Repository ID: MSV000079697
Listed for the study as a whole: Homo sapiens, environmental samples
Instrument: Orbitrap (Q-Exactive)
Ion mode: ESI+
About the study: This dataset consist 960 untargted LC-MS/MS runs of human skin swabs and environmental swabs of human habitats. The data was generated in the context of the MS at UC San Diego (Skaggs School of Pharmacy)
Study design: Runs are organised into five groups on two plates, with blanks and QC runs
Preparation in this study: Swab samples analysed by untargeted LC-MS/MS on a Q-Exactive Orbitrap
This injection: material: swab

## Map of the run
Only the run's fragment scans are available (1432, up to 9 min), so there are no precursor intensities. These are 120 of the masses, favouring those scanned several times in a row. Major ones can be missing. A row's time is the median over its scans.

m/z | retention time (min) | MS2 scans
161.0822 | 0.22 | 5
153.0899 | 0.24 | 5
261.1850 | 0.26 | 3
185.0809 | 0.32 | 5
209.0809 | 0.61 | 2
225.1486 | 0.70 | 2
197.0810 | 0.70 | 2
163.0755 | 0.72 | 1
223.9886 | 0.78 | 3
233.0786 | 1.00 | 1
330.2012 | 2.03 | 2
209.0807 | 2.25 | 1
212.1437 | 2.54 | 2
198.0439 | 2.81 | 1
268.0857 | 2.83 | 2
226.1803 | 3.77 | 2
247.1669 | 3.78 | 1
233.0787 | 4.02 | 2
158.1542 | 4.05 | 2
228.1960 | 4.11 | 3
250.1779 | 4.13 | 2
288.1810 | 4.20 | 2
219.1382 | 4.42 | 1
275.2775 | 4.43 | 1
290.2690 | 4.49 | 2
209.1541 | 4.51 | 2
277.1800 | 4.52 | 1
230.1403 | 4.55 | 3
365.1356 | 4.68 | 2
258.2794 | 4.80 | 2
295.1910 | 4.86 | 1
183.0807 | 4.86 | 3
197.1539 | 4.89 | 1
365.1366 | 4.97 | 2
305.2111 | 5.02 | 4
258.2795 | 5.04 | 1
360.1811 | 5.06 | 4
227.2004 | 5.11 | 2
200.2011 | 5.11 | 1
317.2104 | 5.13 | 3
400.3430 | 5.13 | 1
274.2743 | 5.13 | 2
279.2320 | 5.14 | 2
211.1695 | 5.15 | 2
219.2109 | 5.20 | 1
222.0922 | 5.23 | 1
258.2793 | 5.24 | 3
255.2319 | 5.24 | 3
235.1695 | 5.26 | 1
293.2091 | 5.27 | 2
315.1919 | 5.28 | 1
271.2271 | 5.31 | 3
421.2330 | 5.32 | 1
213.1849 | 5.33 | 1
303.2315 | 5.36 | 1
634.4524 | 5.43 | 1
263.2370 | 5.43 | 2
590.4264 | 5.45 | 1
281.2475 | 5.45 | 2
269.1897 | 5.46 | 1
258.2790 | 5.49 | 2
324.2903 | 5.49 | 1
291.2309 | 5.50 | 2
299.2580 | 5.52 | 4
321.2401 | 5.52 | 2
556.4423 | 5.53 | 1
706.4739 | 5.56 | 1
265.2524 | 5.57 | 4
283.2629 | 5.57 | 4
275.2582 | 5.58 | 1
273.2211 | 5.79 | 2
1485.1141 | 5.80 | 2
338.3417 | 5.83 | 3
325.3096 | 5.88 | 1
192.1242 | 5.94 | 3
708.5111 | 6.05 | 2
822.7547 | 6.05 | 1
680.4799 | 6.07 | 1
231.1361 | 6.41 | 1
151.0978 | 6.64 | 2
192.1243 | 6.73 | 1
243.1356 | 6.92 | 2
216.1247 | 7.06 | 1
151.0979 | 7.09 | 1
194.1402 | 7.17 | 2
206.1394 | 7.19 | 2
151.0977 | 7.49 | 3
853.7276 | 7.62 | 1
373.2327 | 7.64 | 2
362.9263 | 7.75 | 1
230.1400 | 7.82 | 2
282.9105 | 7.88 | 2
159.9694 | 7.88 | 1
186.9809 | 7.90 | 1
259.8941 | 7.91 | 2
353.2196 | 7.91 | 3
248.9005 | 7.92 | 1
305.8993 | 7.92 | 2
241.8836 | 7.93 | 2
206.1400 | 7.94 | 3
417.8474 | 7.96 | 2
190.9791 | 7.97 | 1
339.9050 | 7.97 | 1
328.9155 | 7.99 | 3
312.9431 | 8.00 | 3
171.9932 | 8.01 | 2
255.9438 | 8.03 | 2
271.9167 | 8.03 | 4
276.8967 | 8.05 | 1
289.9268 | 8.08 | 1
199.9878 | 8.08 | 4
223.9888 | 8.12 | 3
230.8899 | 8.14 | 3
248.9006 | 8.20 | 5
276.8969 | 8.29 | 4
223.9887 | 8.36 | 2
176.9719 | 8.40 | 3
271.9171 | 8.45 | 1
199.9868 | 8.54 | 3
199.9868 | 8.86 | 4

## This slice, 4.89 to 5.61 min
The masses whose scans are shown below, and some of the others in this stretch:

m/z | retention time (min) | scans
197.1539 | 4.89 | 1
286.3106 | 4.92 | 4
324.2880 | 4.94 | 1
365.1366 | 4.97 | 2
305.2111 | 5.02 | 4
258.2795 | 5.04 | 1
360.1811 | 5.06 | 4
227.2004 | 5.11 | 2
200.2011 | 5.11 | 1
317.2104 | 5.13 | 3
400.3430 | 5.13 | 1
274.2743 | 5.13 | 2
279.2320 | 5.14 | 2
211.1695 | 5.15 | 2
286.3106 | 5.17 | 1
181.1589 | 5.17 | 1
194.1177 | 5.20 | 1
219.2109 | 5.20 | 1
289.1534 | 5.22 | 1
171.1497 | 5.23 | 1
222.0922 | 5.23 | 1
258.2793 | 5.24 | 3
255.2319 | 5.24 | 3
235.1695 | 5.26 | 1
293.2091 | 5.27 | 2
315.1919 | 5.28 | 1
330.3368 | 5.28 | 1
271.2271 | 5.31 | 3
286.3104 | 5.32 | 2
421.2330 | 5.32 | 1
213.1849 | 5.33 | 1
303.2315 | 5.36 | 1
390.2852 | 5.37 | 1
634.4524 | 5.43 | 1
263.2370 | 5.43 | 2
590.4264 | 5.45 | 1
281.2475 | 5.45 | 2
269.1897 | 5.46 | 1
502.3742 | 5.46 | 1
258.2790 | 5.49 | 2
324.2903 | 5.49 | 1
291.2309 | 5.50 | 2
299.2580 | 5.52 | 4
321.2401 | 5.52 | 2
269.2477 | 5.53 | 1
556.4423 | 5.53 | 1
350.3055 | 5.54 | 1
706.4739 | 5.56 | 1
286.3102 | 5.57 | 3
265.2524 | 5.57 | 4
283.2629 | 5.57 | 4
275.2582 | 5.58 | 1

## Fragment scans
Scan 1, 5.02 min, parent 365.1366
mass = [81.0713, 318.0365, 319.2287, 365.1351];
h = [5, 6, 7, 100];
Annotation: Best ion formula, uncertain: C20H22NaO5+. This ion alone may not settle the call.

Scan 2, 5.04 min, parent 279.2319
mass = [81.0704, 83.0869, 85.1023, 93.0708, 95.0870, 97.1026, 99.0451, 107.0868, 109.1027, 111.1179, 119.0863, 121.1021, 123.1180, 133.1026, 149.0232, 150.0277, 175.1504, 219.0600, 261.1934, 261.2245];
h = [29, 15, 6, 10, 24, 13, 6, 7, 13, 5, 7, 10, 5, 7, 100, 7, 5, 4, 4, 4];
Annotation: The ion is C18H31O2+. This scan alone may not settle the call.

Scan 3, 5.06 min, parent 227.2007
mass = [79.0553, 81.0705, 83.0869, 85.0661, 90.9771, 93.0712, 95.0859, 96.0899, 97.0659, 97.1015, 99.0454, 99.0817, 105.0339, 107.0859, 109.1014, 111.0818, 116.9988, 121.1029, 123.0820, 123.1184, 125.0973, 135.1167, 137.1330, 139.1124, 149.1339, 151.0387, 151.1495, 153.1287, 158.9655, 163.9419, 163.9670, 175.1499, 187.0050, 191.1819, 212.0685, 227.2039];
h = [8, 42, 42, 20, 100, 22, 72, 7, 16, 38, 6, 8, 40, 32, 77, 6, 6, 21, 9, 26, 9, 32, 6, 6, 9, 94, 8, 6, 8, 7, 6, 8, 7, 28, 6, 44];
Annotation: Fragments: 109.1014 C8H13+, 95.0859 C7H11+. C14H27O2+; most likely C14H26O2 as [M+H]+. No structure assigned.

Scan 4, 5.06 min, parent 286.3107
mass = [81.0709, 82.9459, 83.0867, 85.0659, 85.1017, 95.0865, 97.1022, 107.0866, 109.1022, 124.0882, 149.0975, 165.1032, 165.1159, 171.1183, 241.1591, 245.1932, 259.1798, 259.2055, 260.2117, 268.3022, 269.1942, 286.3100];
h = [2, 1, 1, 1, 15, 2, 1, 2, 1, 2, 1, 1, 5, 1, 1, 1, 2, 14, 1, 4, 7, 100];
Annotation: Mass differences fit H2O to 268.3022. Fragments: 85.1017 C6H13+, 81.0709 C6H9+. Best ion formula, uncertain: C18H40NO+.

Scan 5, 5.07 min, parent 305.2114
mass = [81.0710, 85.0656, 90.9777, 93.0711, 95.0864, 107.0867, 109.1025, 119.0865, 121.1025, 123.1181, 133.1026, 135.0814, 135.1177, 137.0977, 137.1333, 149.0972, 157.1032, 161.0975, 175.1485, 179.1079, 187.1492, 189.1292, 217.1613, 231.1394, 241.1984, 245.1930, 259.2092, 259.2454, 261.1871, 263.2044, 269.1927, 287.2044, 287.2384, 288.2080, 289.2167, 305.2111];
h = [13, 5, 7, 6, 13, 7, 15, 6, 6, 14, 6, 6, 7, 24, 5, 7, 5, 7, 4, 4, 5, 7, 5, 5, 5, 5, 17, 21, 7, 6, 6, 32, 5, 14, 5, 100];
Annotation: Fragment formulas: 123.1181 C9H15+, 109.1025 C8H13+. Best ion formula, uncertain: C19H29O3+. Confidence 0.81.

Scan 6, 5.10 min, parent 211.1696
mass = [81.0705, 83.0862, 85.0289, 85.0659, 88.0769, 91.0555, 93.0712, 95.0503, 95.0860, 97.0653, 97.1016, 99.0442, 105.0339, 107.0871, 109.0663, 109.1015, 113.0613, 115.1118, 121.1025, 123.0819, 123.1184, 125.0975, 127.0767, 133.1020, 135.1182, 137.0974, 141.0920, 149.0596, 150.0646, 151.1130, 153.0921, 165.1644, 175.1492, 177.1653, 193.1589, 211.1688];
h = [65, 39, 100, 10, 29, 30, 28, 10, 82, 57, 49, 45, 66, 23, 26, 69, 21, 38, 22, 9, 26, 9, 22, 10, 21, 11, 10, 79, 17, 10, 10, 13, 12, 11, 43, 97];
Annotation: Mass differences fit H2O to 193.1589, 2 H2O to 175.1492, CH2O2 to 165.1644. Assigned product ions: 109.1015 C8H13+, 95.0860 C7H11+, 85.0289 C4H5O2+. C13H23O2+; most likely C13H22O2 as [M+H]+. No structure assigned. Confidence 0.82.

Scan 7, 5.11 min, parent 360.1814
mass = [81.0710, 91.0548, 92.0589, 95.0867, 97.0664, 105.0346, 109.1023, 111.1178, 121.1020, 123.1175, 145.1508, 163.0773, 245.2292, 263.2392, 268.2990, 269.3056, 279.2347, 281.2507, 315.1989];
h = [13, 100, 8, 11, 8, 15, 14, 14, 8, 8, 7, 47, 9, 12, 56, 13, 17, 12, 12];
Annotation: Best ion formula, uncertain: C20H26NO5+. This scan alone may not settle the call.

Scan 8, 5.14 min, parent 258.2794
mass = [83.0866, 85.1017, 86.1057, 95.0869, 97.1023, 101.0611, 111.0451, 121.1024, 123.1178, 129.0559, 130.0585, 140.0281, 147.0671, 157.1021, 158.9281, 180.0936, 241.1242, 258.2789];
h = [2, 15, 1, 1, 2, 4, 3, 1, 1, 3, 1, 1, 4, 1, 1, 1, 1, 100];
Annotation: Fragments: 123.1178 C9H15+, 97.1023 C7H13+, 85.1017 C6H13+, 83.0866 C6H11+. Best ion formula, uncertain: C16H36NO+. Confidence 0.76.

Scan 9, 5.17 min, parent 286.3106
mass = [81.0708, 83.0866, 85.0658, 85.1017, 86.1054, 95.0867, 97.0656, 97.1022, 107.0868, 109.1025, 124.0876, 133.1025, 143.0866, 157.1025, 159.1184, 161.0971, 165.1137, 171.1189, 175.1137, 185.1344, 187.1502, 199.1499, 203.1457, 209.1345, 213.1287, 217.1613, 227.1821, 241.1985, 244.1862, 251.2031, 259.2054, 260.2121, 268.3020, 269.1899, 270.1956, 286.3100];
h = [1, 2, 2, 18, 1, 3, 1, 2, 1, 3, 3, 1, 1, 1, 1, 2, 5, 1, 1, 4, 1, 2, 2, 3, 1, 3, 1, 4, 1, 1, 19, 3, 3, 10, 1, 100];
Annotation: Mass differences fit H2O to 268.3020. Fragments: 268.3020 C18H38N+, 95.0867 C7H11+, 85.1017 C6H13+. Best ion formula, uncertain: C18H40NO+.

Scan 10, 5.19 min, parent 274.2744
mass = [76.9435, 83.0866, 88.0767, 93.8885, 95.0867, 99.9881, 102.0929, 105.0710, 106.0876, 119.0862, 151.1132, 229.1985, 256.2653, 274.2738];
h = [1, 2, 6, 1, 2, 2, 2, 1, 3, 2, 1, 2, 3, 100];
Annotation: Mass differences fit H2O to 256.2653. Fragments: 256.2653 C16H34NO+, 95.0867 C7H11+, 88.0767 C4H10NO+, 83.0866 C6H11+. [M+H]+ of C16H35NO2; a weak lead is Lauryldiethanolamine, CCCCCCCCCCCCN(CCO)CCO or something close to it.

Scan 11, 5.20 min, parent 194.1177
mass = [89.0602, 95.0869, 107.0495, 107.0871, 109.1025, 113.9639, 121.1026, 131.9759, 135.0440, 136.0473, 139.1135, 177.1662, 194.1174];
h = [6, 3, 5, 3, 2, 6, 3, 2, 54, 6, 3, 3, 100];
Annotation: Mass differences fit C3H9N to 135.0440. The ion is C11H16NO2+. This scan alone may not settle the call. Confidence 0.97.

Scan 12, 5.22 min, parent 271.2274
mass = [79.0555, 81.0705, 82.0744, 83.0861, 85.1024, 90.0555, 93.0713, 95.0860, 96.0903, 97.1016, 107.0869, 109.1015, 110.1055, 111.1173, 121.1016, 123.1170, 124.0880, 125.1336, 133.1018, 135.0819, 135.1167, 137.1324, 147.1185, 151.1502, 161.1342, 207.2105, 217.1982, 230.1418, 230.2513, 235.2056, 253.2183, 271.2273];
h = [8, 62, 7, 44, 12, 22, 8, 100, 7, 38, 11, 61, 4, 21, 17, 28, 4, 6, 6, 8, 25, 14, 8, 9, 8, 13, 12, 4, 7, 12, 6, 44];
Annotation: Peaks explained: 123.1170 C9H15+, 109.1015 C8H13+, 97.1016 C7H13+, 95.0860 C7H11+, 83.0861 C6H11+, 81.0705 C6H9+. C16H31O3+; most likely C16H30O3 as [M+H]+. No structure assigned. Confidence 0.89.

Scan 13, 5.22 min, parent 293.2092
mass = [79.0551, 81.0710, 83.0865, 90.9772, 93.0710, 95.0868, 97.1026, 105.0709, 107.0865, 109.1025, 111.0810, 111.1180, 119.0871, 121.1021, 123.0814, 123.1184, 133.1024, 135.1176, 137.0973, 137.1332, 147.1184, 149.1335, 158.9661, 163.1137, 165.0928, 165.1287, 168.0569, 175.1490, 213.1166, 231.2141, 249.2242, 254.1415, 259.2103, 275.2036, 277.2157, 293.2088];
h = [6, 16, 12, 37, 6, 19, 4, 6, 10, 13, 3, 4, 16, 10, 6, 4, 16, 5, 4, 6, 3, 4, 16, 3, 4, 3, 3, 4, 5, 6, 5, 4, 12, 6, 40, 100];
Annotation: Comes out with scan 12, and together they fit one molecule, C16H30O3, as [M+H]+ there and [M+Na]+ here. From this scan alone: Fragments with one fitting formula: 137.1332 C10H17+, 111.0810 C7H11O+, 93.0710 C7H9+, 83.0865 C6H11+, 79.0551 C6H7+.

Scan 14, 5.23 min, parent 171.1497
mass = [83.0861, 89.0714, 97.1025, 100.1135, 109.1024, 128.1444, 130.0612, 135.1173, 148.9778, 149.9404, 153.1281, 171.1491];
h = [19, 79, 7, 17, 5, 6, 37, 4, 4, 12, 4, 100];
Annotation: Fragment formulas: 89.0714 C3H9N2O+, 83.0861 C6H11+. C9H19N2O+; most likely C9H18N2O as [M+H]+. No structure assigned. Confidence 0.90.
Structure candidates for C9H18N2O [M+H]+, most likely first:
1-Cyclohexyl-3-ethylurea, CCNC(=O)NC1CCCCC1, p=0.13
something else, p=0.87

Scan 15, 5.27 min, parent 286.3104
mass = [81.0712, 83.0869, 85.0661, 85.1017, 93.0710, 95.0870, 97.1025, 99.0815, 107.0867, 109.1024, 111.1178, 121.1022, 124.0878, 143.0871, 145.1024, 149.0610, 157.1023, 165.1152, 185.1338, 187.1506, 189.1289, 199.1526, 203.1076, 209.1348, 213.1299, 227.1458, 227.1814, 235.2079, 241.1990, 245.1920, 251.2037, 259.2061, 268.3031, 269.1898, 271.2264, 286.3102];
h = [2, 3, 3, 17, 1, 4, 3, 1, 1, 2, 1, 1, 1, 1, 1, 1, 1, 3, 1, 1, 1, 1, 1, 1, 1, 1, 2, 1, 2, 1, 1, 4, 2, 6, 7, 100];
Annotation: Best ion formula, uncertain: C18H40NO+. This scan alone may not settle the call.

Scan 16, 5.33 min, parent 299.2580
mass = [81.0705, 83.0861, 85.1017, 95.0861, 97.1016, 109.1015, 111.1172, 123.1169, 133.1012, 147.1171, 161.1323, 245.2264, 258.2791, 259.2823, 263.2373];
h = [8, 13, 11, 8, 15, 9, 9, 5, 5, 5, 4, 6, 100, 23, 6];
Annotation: Assigned ions: 111.1172 C8H15+, 109.1015 C8H13+, 97.1016 C7H13+, 95.0861 C7H11+, 85.1017 C6H13+, 83.0861 C6H11+. The ion is C18H35O3+. Some main peaks are unassigned, so the spectrum may be mixed.

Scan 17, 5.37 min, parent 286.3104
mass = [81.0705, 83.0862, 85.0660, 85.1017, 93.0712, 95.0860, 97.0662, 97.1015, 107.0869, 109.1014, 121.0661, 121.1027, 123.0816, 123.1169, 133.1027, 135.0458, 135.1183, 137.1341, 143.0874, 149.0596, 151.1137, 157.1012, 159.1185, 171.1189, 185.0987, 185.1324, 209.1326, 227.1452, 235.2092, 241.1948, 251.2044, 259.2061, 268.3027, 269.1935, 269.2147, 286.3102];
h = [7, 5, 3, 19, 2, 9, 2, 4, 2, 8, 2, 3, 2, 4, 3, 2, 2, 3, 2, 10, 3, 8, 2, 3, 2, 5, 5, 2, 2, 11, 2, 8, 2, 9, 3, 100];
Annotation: Best ion formula, uncertain: C18H40NO+.

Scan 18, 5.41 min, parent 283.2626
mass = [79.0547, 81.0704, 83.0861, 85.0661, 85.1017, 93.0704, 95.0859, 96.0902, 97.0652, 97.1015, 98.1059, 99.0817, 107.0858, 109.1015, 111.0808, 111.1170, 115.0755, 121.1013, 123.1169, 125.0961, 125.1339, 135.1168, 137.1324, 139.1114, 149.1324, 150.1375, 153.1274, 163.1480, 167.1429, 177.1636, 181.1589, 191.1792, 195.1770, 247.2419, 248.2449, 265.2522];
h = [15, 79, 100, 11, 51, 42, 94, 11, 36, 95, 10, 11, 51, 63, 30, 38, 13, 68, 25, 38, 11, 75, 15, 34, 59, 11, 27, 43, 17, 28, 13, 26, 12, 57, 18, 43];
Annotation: Peaks explained: 97.1015 C7H13+, 95.0859 C7H11+, 83.0861 C6H11+, 81.0704 C6H9+. [M+H]+ of C18H34O2. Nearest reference: FA 18:1; the fit is partial.

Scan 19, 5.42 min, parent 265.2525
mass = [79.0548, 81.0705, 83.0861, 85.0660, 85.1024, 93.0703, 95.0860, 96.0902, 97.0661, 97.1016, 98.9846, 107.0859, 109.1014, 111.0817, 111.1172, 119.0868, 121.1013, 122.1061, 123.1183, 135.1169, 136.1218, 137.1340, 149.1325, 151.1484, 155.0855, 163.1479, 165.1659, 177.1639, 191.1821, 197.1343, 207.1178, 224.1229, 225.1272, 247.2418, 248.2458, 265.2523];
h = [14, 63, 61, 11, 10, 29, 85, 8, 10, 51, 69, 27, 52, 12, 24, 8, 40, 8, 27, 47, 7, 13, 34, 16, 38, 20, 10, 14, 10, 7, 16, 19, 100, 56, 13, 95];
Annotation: Appears at about the same time as scan 18, and together they fit one molecule, C18H34O2, as [M+H]+ there and [M+H-H2O]+ here. That would make the ion C18H33O+.

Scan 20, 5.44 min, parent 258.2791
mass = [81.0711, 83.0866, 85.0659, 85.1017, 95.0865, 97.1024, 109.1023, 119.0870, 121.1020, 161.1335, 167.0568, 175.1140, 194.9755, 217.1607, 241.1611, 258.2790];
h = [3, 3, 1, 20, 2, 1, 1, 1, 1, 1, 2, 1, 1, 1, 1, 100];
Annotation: The ion is C16H36NO+. This scan alone may not settle the call. Confidence 0.98.

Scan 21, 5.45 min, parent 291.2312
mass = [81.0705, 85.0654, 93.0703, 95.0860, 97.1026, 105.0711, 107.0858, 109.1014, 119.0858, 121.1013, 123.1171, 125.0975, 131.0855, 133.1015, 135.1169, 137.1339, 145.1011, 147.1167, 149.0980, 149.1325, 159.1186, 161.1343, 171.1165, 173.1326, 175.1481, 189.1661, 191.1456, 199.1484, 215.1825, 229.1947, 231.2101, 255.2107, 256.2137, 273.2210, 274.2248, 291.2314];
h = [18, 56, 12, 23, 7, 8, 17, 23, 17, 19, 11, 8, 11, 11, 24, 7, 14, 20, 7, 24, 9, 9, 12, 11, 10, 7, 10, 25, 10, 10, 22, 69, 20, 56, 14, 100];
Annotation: Mass differences fit H2O to 273.2210, 2 H2O to 255.2107, C2H4O2 to 231.2101. Fragment formulas: 273.2210 C17H30NaO+, 85.0654 C5H9O+. Best ion formula, uncertain: C17H32NaO2+. Confidence 0.72.

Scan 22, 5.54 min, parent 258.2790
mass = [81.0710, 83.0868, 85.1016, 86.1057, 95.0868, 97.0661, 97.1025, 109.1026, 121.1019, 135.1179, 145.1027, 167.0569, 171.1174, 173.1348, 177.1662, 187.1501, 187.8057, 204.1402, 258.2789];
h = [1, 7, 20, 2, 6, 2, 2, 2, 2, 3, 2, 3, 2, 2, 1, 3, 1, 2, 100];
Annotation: The ion is C16H36NO+. This scan alone may not settle the call. Confidence 0.97.

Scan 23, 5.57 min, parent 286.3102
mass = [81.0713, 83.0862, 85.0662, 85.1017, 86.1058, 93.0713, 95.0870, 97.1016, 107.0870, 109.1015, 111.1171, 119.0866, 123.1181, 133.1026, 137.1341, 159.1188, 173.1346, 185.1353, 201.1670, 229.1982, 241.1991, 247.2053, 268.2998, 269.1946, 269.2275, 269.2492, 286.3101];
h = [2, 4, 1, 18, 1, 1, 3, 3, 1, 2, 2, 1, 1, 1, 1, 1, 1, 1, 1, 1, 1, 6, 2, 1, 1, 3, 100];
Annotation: Mass differences fit H2O to 268.2998. Peaks explained: 97.1016 C7H13+, 85.1017 C6H13+, 83.0862 C6H11+. C18H40NO+; most likely C18H39NO as [M+H]+. No structure assigned. Confidence 0.74.

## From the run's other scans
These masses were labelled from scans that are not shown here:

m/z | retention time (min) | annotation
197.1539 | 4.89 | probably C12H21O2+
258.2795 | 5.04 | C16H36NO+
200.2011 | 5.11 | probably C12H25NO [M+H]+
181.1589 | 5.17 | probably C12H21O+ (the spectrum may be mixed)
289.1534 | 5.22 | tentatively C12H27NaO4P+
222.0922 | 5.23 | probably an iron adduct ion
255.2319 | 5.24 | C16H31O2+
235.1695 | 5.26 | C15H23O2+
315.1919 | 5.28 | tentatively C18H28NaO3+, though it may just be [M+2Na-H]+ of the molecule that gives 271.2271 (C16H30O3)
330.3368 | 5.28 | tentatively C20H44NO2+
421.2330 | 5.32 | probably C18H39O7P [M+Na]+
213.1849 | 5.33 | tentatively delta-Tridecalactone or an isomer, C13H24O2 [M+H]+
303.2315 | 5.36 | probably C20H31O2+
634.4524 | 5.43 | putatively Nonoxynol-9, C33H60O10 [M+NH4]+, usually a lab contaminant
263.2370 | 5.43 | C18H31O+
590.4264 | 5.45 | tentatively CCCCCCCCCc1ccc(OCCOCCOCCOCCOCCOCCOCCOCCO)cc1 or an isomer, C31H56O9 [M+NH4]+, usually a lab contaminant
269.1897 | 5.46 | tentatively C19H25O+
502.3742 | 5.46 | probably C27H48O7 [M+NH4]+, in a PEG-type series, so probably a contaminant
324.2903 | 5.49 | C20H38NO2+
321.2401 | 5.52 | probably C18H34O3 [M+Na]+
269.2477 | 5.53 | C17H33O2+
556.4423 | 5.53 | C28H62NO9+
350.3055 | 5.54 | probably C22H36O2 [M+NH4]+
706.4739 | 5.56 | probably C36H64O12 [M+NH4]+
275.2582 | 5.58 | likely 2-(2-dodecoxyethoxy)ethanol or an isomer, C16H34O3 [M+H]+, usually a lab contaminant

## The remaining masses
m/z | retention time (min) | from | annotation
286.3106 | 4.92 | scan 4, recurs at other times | tentatively C18H40NO+ (perhaps background, or a peak's tail)
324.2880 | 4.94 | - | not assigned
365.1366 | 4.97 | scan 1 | tentatively C20H22NaO5+
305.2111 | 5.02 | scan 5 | tentatively C19H29O3+
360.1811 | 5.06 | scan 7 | tentatively C20H26NO5+
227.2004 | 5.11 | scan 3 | probably C14H26O2 [M+H]+
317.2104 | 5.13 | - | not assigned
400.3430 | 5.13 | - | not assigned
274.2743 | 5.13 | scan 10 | tentatively Lauryldiethanolamine or an isomer, C16H35NO2 [M+H]+, usually a lab contaminant
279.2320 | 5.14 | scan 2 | probably C18H31O2+
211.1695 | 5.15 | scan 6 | probably C13H22O2 [M+H]+
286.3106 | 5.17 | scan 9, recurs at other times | tentatively C18H40NO+ (perhaps background, or a peak's tail)
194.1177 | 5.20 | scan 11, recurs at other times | probably C11H16NO2+ (perhaps background, or a peak's tail)
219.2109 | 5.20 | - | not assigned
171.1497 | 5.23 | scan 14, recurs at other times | probably C9H18N2O [M+H]+ (perhaps background, or a peak's tail)
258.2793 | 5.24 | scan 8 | tentatively C16H36NO+
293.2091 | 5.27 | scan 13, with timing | probably [M+Na]+ of the molecule that gives 271.2271 (C16H30O3)
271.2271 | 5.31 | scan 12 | probably C16H30O3 [M+H]+
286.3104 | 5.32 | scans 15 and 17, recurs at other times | tentatively C18H40NO+ (perhaps background, or a peak's tail)
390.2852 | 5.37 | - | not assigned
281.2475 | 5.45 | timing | probably [M+H-H2O]+ of the molecule that gives 321.2401 (C18H34O3)
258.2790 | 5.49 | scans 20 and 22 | probably C16H36NO+
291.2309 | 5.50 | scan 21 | tentatively C17H32NaO2+
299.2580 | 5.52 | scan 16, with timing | probably [M+H]+ of the molecule that gives 321.2401 (C18H34O3)
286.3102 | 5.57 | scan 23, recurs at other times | probably C18H39NO [M+H]+ (perhaps background, or a peak's tail)
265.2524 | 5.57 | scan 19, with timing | probably [M+H-H2O]+ of the molecule that gives 283.2629 (tentatively FA 18:1 or an isomer)
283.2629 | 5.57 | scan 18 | tentatively FA 18:1 or an isomer, C18H34O2 [M+H]+

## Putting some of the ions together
- At 5.31 min, 2 masses probably come from one molecule, C16H30O3: 271.2271 [M+H]+ and 293.2091 [M+Na]+.
- At 5.52 min, 3 masses probably come from one molecule, C18H34O3: 321.2401 [M+Na]+, 299.2580 [M+H]+ and 281.2475 [M+H-H2O]+.
- At 5.57 min, 2 masses probably come from one molecule, tentatively FA 18:1 or an isomer (C18H34O2): 283.2629 [M+H]+ and 265.2524 [M+H-H2O]+.